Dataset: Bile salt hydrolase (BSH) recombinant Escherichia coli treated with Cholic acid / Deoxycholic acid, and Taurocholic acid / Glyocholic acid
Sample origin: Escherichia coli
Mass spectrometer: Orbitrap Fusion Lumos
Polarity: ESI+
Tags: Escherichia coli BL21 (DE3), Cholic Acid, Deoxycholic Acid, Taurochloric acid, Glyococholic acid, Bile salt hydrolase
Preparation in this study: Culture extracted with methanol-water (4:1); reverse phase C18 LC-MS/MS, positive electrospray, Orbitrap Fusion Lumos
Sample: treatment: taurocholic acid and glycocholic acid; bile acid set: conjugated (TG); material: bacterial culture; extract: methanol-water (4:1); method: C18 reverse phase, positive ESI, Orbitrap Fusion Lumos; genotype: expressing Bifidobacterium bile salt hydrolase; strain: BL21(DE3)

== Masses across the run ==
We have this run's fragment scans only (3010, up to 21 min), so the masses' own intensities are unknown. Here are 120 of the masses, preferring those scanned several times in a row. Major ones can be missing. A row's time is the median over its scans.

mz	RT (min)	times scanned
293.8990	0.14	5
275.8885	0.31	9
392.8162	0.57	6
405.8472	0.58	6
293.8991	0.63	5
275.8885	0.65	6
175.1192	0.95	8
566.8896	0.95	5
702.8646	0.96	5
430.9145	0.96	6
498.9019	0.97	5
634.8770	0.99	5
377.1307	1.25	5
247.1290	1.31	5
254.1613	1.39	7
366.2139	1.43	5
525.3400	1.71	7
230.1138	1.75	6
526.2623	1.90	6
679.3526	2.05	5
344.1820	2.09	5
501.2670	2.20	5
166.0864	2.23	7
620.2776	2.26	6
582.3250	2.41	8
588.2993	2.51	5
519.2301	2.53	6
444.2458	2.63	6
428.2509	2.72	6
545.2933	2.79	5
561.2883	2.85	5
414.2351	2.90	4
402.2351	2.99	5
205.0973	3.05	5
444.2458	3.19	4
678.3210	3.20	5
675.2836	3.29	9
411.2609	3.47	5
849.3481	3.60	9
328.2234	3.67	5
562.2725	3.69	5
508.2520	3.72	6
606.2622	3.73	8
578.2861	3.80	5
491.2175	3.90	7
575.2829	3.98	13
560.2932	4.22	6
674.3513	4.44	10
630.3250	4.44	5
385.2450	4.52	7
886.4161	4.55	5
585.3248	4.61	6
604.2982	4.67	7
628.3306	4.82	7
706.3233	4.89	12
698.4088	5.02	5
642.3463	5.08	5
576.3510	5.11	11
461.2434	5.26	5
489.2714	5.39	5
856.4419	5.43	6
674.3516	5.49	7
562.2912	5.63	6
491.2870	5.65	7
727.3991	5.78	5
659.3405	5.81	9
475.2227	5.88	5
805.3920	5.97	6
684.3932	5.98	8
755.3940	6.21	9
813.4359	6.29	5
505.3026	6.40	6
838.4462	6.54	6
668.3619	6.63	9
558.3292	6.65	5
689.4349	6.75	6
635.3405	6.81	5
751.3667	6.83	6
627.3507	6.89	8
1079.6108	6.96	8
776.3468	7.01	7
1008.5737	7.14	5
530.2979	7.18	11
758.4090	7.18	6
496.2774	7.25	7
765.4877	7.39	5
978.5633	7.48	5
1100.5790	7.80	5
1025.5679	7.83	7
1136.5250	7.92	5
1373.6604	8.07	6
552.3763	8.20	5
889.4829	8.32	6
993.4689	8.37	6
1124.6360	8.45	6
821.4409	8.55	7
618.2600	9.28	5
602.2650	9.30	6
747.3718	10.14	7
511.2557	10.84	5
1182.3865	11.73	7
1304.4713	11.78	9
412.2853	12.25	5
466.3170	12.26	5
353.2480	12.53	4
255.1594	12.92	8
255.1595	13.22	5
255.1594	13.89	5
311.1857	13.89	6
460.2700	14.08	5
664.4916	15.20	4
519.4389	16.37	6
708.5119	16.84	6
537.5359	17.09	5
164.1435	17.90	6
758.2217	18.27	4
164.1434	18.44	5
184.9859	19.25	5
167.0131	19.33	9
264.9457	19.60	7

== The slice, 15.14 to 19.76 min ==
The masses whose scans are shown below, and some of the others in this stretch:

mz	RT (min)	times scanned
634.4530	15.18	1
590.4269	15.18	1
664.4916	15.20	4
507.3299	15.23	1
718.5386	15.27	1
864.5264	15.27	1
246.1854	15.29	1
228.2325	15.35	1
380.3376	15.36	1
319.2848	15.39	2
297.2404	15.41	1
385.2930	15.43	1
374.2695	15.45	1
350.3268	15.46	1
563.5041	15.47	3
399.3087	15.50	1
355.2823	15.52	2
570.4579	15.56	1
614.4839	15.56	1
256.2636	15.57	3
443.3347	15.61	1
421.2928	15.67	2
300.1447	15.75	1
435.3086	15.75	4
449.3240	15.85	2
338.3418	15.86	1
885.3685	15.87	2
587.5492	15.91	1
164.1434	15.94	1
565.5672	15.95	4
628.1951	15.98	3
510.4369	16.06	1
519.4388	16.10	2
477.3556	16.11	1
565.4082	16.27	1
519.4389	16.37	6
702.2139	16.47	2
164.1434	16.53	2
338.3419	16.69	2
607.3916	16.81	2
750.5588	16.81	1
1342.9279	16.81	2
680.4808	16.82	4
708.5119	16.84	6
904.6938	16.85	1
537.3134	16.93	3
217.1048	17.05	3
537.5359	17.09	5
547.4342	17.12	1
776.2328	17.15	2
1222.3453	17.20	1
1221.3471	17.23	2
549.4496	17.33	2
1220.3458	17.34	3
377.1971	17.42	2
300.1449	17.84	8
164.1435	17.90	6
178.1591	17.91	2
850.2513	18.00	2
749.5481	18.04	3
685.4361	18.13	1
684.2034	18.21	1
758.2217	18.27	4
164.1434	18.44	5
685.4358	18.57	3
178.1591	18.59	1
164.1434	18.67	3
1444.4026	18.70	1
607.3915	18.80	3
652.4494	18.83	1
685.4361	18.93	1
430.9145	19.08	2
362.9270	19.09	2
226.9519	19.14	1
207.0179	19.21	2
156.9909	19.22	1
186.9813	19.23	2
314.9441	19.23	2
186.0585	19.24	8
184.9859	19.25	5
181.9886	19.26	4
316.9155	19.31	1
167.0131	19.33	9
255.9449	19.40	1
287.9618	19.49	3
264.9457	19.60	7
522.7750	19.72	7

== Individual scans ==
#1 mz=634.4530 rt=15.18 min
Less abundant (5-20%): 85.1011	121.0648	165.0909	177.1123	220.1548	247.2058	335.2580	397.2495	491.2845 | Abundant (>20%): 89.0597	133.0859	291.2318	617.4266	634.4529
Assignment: [M+NH4]+ of C33H60O10; best candidate, uncertain: Nonoxynol-9, CCCCCCCCCc1ccc(OCCOCCOCCOCCOCCOCCOCCOCCOCCO)cc1. Class: Phenol ethers.
Chance of each structure for C33H60O10 [M+NH4]+:
  Nonoxynol-9, CCCCCCCCCc1ccc(OCCOCCOCCOCCOCCOCCOCCOCCOCCO)cc1 (0.63)
  CCCCCCC(C)(C)c1ccc(OCCOCCOCCOCCOCCOCCOCCOCCOCCO)cc1 (0.07)
  CCC(C)CCC(CC)c1ccc(OCCOCCOCCOCCOCCOCCOCCOCCOCCO)cc1 (0.06)
  CCC(C)CC(C)(CC)c1ccc(OCCOCCOCCOCCOCCOCCOCCOCCOCCO)cc1 (0.04)
  other (0.20)
Assigned peaks:
  634.4529 C33H64NO10+ precursor
  617.4266 C33H61O10+
  491.2845 C24H43O10+
  335.2580 C21H35O3+
  291.2318 C19H31O2+
  247.2058 C17H27O+
  220.1548 C10H22NO4+
  177.1123 C8H17O4+
  165.0909 C10H13O2+
  133.0859 C6H13O3+
  121.0648 C8H9O+
  89.0597 C4H9O2+
  85.1011 C6H13+

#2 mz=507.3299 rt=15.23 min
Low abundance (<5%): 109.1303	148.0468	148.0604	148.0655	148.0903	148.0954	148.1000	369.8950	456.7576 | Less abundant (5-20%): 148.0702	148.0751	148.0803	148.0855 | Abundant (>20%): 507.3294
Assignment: The ion is C27H48NaO7+. Another ion of the same compound would help confirm this.

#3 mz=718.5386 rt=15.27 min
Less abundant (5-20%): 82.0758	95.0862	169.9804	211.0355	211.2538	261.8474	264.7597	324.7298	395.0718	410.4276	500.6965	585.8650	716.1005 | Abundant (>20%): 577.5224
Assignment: The ion is C39H77NO8P+.

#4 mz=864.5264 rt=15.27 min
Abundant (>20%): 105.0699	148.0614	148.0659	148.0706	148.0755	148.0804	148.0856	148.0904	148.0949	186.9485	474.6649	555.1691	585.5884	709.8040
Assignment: Fragments with one fitting formula: 105.0699 C8H9+.

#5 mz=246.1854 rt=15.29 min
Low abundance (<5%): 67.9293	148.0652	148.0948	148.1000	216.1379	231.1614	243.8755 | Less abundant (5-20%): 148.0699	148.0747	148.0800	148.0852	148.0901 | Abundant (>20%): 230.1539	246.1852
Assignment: The ion is C16H24NO+.

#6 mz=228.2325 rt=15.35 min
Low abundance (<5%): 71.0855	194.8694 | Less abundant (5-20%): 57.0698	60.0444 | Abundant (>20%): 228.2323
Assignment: Likely formula C14H29NO ([M+H]+, ion C14H30NO+).
Chance of each structure for C14H29NO [M+H]+:
  Tetradecanamide, CCCCCCCCCCCCCC(N)=O (0.36)
  other (0.64)
Assigned peaks:
  228.2323 C14H30NO+ precursor
  71.0855 C5H11+
  60.0444 C2H6NO+
  57.0698 C4H9+

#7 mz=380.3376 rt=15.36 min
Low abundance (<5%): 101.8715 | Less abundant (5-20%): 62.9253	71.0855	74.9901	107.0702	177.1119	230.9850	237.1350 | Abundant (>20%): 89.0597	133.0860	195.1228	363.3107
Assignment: [M+NH4]+ of C20H42O5; probably 3,6,9,12-Tetraoxatetracosan-1-ol, CCCCCCCCCCCCOCCOCCOCCOCCO or a near isomer. Class: Organooxygen compounds.
Assigned peaks:
  363.3107 C20H43O5+
  195.1228 C8H19O5+
  107.0702 C4H11O3+
  71.0855 C5H11+

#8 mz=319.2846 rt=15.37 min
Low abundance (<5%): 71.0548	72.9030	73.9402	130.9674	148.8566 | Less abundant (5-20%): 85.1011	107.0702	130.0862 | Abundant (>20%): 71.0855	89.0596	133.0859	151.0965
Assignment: Neutral formula C18H38O4 ([M+H]+); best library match Triethylene Glycol Monododecyl Ether, SMILES CCCCCCCCCCCCOCCOCCOCCO. Chain isomers are possible.
Assigned peaks:
  151.0965 C6H15O4+
  107.0702 C4H11O3+
  85.1011 C6H13+
  71.0855 C5H11+

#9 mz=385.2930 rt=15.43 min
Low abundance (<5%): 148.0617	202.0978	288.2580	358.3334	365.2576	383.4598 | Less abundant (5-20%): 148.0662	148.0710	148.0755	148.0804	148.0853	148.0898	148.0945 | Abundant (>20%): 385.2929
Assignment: Comes out with scan 7, and together they fit one molecule, C20H42O5, as [M+NH4]+ there and [M+Na]+ here. So this ion is probably C20H42NaO5+.

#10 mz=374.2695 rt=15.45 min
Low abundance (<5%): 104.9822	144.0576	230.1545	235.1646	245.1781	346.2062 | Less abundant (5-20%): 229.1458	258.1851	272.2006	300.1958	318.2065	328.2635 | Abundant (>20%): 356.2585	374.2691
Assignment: Likely formula C23H35NO3 ([M+H]+, ion C23H36NO3+).
Assigned peaks:
  374.2691 C23H36NO3+ precursor
  356.2585 C23H34NO2+
  328.2635 C22H34NO+
  318.2065 C19H28NO3+
  300.1958 C19H26NO2+
  272.2006 C18H26NO+
  258.1851 C17H24NO+
  230.1545 C15H20NO+
  229.1458 C15H19NO+•

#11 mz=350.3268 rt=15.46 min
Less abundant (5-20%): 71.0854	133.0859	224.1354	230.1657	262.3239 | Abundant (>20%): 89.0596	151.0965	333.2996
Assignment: Likely formula C19H40O4 ([M+NH4]+, ion C19H44NO4+).
Chance of each structure for C19H40O4 [M+NH4]+:
  2-[2-(2-tridecoxyethoxy)ethoxy]ethanol, CCCCCCCCCCCCCOCCOCCOCCO (0.50)
  other (0.50)
Assigned peaks:
  333.2996 C19H41O4+
  151.0965 C6H15O4+
  71.0854 C5H11+

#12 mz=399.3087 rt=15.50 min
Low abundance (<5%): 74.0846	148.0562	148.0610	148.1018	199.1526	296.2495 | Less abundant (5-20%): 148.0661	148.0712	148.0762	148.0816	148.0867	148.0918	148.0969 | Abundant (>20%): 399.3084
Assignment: Best ion formula, uncertain: C21H44NaO5+. Another ion of the same compound would help confirm this.

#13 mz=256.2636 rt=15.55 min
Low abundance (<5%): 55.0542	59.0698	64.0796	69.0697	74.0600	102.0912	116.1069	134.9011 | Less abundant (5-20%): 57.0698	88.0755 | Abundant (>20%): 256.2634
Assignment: [M+H]+ of C16H33NO. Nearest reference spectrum Palmitamide, CCCCCCCCCCCCCCCC(N)=O; the fit is partial, so an isomer is as likely. Branching and double-bond position are not determined by this spectrum.
Assigned peaks:
  256.2634 C16H34NO+ precursor
  116.1069 C6H14NO+
  102.0912 C5H12NO+
  88.0755 C4H10NO+
  74.0600 C3H8NO+
  69.0697 C5H9+
  57.0698 C4H9+
  55.0542 C4H7+

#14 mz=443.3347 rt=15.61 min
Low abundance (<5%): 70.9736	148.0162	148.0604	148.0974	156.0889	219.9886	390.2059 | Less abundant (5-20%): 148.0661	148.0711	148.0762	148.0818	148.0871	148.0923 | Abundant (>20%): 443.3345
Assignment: Best ion formula, uncertain: C23H48NaO6+. Another ion of the same compound would help confirm this.

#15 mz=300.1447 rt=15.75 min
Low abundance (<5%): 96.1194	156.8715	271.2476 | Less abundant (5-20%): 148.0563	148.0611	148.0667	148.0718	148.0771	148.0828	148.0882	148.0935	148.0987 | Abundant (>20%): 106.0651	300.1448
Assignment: Fragments with one fitting formula: 106.0651 C7H8N+.

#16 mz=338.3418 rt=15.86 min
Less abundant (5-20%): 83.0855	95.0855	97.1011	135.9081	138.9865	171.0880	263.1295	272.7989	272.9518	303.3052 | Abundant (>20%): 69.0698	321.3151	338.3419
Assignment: The ion is C22H44NO+.
Assigned peaks:
  338.3419 C22H44NO+ precursor
  321.3151 C22H41O+
  303.3052 C22H39+
  97.1011 C7H13+
  95.0855 C7H11+
  83.0855 C6H11+
  69.0698 C5H9+

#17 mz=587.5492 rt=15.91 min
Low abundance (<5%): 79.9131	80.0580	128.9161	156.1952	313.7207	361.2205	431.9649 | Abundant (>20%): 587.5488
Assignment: The ion is C36H72N2NaO2+. Another ion of the same compound would help confirm this.

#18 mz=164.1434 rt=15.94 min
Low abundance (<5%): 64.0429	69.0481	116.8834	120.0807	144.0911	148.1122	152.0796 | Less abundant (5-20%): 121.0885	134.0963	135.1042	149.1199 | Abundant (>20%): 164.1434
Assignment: Likely formula C11H17N ([M+H]+, ion C11H18N+). Class: Pyridines and derivatives.
Assigned peaks:
  164.1434 C11H18N+ precursor
  149.1199 C10H15N+•
  148.1122 C10H14N+
  135.1042 C9H13N+•
  134.0963 C9H12N+
  121.0885 C8H11N+•
  120.0807 C8H10N+

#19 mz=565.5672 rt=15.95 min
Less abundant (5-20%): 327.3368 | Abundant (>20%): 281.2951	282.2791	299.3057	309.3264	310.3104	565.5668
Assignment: [M+H]+ of C36H72N2O2; probably N-[2-(hexadecanoylamino)ethyl]octadecanamide, CCCCCCCCCCCCCCCCCC(=O)NCCNC(=O)CCCCCCCCCCCCCCC or a near isomer. Class: Fatty Acyls.
Assigned peaks:
  565.5668 C36H73N2O2+ precursor
  327.3368 C20H43N2O+
  310.3104 C20H40NO+
  309.3264 C20H41N2+
  299.3057 C18H39N2O+
  282.2791 C18H36NO+
  281.2951 C18H37N2+

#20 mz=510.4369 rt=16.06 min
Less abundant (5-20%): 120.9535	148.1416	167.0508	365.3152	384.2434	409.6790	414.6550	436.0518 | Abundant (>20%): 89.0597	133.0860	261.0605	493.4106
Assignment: The ion is C27H60NO7+. This scan alone may not settle the call.

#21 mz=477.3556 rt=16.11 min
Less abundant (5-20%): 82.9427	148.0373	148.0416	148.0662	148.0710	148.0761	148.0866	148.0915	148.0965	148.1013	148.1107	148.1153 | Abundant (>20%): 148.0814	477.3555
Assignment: No annotation.

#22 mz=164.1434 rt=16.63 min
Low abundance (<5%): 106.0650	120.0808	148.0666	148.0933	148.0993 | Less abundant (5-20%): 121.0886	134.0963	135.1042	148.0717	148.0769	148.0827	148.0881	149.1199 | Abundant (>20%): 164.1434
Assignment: The ion is C11H18N+.

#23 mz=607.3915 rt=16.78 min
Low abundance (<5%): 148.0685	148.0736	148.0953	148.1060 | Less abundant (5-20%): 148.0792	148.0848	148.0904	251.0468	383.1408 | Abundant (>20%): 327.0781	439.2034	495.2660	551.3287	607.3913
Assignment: Likely formula C38H55O4P ([M+H]+, ion C38H56O4P+).
Chance of each structure for C38H55O4P [M+H]+:
  CC(C)(C)c1ccc(OP(=O)(Oc2ccc(C(C)(C)C)cc2C(C)(C)C)Oc2ccc(C(C)(C)C)cc2C(C)(C)C)cc1 (in silico) (0.15)
  (2-tert-butylphenyl) bis(2,4-ditert-butylphenyl) phosphate, CC(C)(C)c1ccc(OP(=O)(Oc2ccccc2C(C)(C)C)Oc2ccc(C(C)(C)C)cc2C(C)(C)C)c(C(C)(C)C)c1 (0.14)
  other (0.71)
Assigned peaks:
  607.3913 C38H56O4P+ precursor
  551.3287 C34H48O4P+
  495.2660 C30H40O4P+
  439.2034 C26H32O4P+
  383.1408 C22H24O4P+
  327.0781 C18H16O4P+
  251.0468 C12H12O4P+

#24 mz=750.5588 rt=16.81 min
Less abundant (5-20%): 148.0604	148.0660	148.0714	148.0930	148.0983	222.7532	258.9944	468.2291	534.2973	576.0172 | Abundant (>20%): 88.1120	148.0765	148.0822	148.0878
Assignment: Fragments with one fitting formula: 88.1120 C5H14N+.

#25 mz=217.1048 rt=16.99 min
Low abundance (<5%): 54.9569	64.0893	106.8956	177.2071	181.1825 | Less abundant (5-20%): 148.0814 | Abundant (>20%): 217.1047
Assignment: No annotation.

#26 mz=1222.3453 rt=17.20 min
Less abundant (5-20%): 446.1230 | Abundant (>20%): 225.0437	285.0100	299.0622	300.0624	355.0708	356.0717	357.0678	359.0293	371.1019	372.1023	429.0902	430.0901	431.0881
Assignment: Reads as siloxane background ion.

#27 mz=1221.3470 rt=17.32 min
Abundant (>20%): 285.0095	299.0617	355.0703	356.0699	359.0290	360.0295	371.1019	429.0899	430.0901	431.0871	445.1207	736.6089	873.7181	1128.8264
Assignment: Reads as siloxane background ion. This scan alone may not settle the call.

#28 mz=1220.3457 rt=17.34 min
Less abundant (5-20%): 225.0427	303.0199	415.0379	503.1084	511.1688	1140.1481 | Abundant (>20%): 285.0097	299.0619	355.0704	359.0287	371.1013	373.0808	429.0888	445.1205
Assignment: Reads as siloxane background ion.

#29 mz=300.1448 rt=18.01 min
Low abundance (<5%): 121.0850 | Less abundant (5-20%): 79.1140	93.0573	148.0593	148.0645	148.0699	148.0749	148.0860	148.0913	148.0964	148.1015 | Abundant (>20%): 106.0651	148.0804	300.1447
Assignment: Fragments with one fitting formula: 106.0651 C7H8N+.

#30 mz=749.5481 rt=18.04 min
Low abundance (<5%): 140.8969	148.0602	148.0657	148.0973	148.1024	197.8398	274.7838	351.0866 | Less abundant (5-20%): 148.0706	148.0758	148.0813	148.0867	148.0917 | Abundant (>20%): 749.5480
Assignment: Unassigned.

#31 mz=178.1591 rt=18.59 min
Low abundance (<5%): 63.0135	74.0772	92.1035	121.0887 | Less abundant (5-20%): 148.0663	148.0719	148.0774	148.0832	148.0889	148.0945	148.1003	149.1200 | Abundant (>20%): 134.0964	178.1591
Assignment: Best ion formula, uncertain: C12H20N+. This scan alone may not settle the call.

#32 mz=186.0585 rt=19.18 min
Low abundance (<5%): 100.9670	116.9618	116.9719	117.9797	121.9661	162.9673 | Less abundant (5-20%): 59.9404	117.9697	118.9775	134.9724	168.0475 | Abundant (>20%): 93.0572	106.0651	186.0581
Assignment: Likely formula C8H11NO2S ([M+H]+, ion C8H12NO2S+). Class: Pyridines and derivatives.
Chance of each structure for C8H11NO2S [M+H]+:
  3-(2-methylsulfonylethyl)pyridine, CS(=O)(=O)CCc1cccnc1 (0.10)
  other (0.90)
Assigned peaks:
  186.0581 C8H12NO2S+ precursor
  168.0475 C8H10NOS+
  106.0651 C7H8N+
  93.0572 C6H7N+•

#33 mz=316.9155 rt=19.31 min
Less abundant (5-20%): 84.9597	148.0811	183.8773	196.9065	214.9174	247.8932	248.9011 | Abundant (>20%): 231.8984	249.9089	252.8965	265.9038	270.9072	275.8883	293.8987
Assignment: Reads as inorganic or metal-containing ion.

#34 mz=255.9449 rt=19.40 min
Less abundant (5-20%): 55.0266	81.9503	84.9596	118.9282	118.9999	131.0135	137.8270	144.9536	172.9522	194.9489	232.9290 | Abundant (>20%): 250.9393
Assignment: Reads as inorganic or metal-containing ion.

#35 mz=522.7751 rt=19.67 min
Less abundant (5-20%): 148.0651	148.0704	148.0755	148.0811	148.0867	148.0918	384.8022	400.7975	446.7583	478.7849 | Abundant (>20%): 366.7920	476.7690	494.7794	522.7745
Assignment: Reads as inorganic or metal-containing ion.

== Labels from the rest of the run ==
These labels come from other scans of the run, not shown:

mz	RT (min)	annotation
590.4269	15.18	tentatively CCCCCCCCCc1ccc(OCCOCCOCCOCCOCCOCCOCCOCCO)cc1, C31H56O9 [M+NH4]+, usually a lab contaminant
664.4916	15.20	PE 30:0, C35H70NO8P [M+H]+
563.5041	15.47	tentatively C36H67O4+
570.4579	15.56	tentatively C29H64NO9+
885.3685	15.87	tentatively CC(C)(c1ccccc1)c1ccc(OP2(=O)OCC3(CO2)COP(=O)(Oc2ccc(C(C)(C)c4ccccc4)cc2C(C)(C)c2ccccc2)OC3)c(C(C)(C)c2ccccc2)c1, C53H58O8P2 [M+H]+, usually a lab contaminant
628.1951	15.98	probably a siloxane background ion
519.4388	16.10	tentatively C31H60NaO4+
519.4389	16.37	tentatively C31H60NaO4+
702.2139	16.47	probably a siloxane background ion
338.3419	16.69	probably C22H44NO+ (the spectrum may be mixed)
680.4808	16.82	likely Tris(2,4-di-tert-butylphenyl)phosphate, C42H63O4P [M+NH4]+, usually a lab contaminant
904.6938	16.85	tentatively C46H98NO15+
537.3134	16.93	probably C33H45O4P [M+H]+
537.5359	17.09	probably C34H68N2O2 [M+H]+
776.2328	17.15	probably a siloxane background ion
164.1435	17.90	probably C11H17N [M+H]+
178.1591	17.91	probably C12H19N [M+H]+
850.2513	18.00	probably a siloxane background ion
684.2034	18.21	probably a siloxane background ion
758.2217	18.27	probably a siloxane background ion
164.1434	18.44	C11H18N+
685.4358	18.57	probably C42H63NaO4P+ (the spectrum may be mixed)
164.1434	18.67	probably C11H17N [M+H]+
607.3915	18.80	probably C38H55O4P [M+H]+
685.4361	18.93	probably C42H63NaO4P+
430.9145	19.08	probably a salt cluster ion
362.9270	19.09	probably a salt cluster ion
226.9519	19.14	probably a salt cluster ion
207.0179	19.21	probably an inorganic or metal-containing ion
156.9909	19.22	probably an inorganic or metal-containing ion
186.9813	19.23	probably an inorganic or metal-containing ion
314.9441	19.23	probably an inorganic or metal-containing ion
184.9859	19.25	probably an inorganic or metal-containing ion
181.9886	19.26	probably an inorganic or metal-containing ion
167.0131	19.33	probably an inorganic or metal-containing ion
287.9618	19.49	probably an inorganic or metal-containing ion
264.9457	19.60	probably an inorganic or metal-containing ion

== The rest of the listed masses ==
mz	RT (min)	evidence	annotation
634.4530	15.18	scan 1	tentatively Nonoxynol-9, C33H60O10 [M+NH4]+, usually a lab contaminant
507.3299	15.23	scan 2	probably C27H48NaO7+
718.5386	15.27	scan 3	probably C39H77NO8P+
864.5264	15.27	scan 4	unknown
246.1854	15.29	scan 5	probably C16H24NO+
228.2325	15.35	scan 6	probably C14H29NO [M+H]+
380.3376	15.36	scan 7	likely 3,6,9,12-Tetraoxatetracosan-1-ol or an isomer, C20H42O5 [M+NH4]+, usually a lab contaminant
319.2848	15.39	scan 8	putatively Triethylene Glycol Monododecyl Ether or an isomer, C18H38O4 [M+H]+, usually a lab contaminant
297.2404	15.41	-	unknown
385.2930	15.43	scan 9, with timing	probably [M+Na]+ of the molecule that gives 380.3376 (likely 3,6,9,12-Tetraoxatetracosan-1-ol or an isomer), usually a lab contaminant
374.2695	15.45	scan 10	probably C23H35NO3 [M+H]+
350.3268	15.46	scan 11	probably C19H40O4 [M+NH4]+
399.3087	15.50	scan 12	tentatively C21H44NaO5+
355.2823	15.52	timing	probably [M+Na]+ of the molecule that gives 350.3268 (C19H40O4)
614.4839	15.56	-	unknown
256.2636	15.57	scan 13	tentatively Palmitamide or an isomer, C16H33NO [M+H]+, usually a lab contaminant
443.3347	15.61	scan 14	tentatively C23H48NaO6+
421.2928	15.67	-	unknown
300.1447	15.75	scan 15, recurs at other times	unknown (perhaps background, or a peak's tail)
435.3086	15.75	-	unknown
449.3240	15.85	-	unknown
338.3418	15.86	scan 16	C22H44NO+
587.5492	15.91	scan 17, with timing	probably [M+Na]+ of the molecule that gives 565.5672 (likely N-[2-(hexadecanoylamino)ethyl]octadecanamide or an isomer), usually a lab contaminant
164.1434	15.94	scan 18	probably C11H17N [M+H]+
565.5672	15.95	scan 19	likely N-[2-(hexadecanoylamino)ethyl]octadecanamide or an isomer, C36H72N2O2 [M+H]+, usually a lab contaminant
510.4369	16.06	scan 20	probably C27H60NO7+
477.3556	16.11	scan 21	unknown
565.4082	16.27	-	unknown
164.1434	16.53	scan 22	probably C11H18N+
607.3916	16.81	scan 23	probably C38H55O4P [M+H]+
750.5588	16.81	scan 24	unknown
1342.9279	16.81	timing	probably [2M+NH4]+ of the molecule that gives 680.4808 (likely Tris(2,4-di-tert-butylphenyl)phosphate), usually a lab contaminant
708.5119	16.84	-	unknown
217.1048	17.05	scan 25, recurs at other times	unknown (perhaps background, or a peak's tail)
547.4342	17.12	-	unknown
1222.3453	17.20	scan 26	probably a siloxane background ion
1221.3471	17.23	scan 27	probably a siloxane background ion
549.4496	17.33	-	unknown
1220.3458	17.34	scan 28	probably a siloxane background ion
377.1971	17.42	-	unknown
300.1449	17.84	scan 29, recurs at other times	unknown (perhaps background, or a peak's tail)
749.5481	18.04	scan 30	unknown
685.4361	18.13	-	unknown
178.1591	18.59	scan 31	tentatively C12H20N+
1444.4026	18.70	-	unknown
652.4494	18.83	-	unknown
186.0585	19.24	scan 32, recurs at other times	probably C8H11NO2S [M+H]+ (perhaps background, or a peak's tail)
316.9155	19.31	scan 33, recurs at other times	probably an inorganic or metal-containing ion (perhaps background, or a peak's tail)
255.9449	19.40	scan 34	probably an inorganic or metal-containing ion
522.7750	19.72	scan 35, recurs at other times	probably an inorganic or metal-containing ion (perhaps background, or a peak's tail)

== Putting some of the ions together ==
- At 15.36 min, 2 masses probably come from one molecule, likely 3,6,9,12-Tetraoxatetracosan-1-ol or an isomer (C20H42O5), usually a lab contaminant: 380.3376 [M+NH4]+ and 385.2930 [M+Na]+.
- At 15.46 min, 2 masses probably come from one molecule, C19H40O4: 350.3268 [M+NH4]+ and 355.2823 [M+Na]+.
- At 15.95 min, 2 masses probably come from one molecule, likely N-[2-(hexadecanoylamino)ethyl]octadecanamide or an isomer (C36H72N2O2), usually a lab contaminant: 565.5672 [M+H]+ and 587.5492 [M+Na]+.
- At 16.82 min, 2 masses probably come from one molecule, likely Tris(2,4-di-tert-butylphenyl)phosphate (C42H63O4P), usually a lab contaminant: 680.4808 [M+NH4]+ and 1342.9279 [2M+NH4]+.